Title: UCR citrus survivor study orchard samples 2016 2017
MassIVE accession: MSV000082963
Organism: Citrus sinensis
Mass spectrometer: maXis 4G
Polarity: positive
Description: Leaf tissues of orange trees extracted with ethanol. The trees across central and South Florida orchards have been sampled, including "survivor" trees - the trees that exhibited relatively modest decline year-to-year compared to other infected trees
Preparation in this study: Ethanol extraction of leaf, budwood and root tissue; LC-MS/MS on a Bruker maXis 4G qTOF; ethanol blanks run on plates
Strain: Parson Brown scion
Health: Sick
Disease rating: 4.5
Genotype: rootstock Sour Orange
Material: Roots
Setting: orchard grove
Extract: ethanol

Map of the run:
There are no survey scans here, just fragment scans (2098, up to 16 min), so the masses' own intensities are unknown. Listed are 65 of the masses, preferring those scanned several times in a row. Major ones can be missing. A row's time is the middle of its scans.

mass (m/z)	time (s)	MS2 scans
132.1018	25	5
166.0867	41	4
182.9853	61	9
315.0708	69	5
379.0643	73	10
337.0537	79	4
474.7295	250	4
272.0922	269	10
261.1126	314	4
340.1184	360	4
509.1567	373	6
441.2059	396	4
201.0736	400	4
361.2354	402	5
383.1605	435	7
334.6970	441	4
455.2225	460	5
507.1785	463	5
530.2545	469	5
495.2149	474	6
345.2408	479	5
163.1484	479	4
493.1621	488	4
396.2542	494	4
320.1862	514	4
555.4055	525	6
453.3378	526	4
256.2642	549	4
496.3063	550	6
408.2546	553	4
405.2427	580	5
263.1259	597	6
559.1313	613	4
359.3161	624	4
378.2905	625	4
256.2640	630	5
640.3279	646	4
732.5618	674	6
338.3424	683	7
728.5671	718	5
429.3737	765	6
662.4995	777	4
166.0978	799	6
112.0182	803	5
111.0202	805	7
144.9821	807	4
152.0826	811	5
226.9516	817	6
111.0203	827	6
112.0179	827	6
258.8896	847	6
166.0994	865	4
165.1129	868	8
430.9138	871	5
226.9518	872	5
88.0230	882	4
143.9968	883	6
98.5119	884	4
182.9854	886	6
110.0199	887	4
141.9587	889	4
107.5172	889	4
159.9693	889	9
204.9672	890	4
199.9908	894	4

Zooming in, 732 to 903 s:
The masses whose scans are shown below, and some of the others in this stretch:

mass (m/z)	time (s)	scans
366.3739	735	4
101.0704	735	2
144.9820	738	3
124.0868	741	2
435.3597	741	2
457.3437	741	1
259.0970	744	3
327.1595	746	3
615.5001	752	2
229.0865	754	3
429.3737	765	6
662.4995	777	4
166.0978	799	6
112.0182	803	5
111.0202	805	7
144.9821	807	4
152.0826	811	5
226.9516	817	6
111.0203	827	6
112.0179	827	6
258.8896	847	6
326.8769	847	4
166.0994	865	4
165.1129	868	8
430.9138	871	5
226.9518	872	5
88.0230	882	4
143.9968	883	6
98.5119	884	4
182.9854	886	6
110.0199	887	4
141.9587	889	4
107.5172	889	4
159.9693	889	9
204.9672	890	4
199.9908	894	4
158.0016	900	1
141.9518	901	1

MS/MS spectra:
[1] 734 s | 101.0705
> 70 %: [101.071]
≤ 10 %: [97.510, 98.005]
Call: Composition C4H9N2O+; not identified further. A better scan would help confirm this.

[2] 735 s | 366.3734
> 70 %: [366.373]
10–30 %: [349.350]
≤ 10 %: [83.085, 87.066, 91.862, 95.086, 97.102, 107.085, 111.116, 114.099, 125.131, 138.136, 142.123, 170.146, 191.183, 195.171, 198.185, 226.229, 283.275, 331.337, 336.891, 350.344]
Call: Ion formula probably C24H48NO+.

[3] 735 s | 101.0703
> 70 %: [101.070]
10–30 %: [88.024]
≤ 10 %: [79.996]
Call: Composition C4H9N2O+; not identified further. A better scan would help confirm this.

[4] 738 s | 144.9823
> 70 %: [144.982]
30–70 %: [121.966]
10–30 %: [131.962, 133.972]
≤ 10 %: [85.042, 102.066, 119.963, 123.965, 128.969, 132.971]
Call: Ion formula probably C5H2N2NaS+. A better scan would help confirm this.

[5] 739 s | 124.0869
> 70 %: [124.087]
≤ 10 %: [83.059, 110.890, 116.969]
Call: Ion formula probably C6H10N3+.

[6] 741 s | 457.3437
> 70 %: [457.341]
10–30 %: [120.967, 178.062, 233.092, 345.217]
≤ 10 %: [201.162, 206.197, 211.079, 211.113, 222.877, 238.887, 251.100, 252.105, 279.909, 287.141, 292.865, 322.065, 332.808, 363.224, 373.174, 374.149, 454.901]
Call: Tentatively Tris(2-ethylhexyl)phosphate, CCCCC(CC)COP(=O)(OCC(CC)CCCC)OCC(CC)CCCC (C24H51O4P, [M+Na]+).

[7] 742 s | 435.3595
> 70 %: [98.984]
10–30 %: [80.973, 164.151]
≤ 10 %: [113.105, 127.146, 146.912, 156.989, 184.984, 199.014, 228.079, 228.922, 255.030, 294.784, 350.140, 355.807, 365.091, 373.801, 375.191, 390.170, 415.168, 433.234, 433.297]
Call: Elutes with scan 6, and the two masses fit one molecule, C24H51O4P, as [M+Na]+ there and [M+H]+ here. Tentatively Tris(2-ethylhexyl)phosphate, CCCCC(CC)COP(=O)(OCC(CC)CCCC)OCC(CC)CCCC (C24H51O4P, [M+H]+). Estimated probability 0.56. Class: Organic phosphoric acids and derivatives.
Fragment ions: 98.984 = H4O4P+; 80.973 = H2O3P+
Candidates for C24H51O4P [M+H]+, with the chance of each: 56% Tris(2-ethylhexyl)phosphate, CCCCC(CC)COP(=O)(OCC(CC)CCCC)OCC(CC)CCCC; 44% not listed

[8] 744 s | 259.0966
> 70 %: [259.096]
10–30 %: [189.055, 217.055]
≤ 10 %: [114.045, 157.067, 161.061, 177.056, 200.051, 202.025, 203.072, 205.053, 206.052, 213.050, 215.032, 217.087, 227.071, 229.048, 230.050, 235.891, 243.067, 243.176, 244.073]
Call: Composition C15H15O4+; not identified further.

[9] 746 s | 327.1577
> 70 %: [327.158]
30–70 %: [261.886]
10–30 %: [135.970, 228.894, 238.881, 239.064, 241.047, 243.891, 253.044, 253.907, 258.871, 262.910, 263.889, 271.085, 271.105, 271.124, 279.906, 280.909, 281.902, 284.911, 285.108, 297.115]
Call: Composition C20H23O4+; not identified further. A better scan would help confirm this. Some main peaks are unassigned, so the spectrum may be mixed.

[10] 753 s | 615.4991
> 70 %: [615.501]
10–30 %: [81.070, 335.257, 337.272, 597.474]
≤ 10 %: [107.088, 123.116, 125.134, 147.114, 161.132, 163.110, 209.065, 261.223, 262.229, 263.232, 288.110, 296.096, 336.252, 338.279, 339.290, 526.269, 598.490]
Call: C39H67O5+; most likely C39H66O5 as [M+H]+. No structure assigned.

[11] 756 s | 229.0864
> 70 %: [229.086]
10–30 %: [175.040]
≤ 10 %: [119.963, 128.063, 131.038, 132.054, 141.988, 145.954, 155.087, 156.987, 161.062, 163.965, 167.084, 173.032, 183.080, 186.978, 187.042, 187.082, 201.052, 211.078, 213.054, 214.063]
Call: Composition C14H13O3+; not identified further.

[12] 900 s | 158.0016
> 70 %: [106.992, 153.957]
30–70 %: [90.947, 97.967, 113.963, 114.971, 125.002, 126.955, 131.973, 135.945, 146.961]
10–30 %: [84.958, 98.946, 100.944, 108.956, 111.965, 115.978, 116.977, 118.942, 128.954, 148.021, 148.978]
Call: Reads as inorganic or metal-containing ion. A better scan would help confirm this. Estimated probability 0.78.

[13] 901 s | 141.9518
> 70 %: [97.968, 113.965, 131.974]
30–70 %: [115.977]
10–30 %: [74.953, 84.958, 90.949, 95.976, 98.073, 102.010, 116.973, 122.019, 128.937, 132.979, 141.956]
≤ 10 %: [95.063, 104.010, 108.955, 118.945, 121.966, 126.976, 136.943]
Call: Reads as inorganic or metal-containing ion. Estimated probability 0.80.

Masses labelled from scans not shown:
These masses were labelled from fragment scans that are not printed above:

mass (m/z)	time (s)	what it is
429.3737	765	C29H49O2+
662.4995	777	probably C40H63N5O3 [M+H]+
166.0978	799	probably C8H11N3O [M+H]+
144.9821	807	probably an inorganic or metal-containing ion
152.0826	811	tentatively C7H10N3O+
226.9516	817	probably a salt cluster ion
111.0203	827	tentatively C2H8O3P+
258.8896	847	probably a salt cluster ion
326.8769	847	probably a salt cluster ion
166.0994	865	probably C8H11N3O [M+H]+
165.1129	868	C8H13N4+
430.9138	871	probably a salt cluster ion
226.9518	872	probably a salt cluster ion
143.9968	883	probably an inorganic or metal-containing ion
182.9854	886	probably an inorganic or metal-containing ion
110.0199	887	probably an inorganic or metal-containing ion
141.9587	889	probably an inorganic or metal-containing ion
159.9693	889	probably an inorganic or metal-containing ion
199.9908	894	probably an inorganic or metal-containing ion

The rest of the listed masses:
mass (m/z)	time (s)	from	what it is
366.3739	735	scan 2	tentatively C24H48NO+
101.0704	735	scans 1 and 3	probably C4H9N2O+
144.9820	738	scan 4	tentatively C5H2N2NaS+
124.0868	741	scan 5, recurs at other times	tentatively C6H10N3+ (perhaps background, or a peak's tail)
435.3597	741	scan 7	tentatively Tris(2-ethylhexyl)phosphate, C24H51O4P [M+H]+, usually a lab contaminant
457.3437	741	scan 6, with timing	probably [M+Na]+ of the molecule that gives 435.3597 (tentatively Tris(2-ethylhexyl)phosphate), usually a lab contaminant
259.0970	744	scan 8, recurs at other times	probably C15H15O4+ (perhaps background, or a peak's tail)
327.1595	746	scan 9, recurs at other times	probably C20H23O4+ (the spectrum may be mixed) (perhaps background, or a peak's tail)
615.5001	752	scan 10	probably C39H66O5 [M+H]+
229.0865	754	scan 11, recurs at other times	probably C14H13O3+ (perhaps background, or a peak's tail)
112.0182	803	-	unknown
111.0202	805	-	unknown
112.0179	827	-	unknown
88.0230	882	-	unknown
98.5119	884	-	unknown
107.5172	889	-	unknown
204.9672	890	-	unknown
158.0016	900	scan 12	probably an inorganic or metal-containing ion
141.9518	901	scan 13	probably an inorganic or metal-containing ion

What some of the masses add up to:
- At 741 s, 2 masses probably come from one molecule, tentatively Tris(2-ethylhexyl)phosphate (C24H51O4P), usually a lab contaminant: 435.3597 [M+H]+ and 457.3437 [M+Na]+.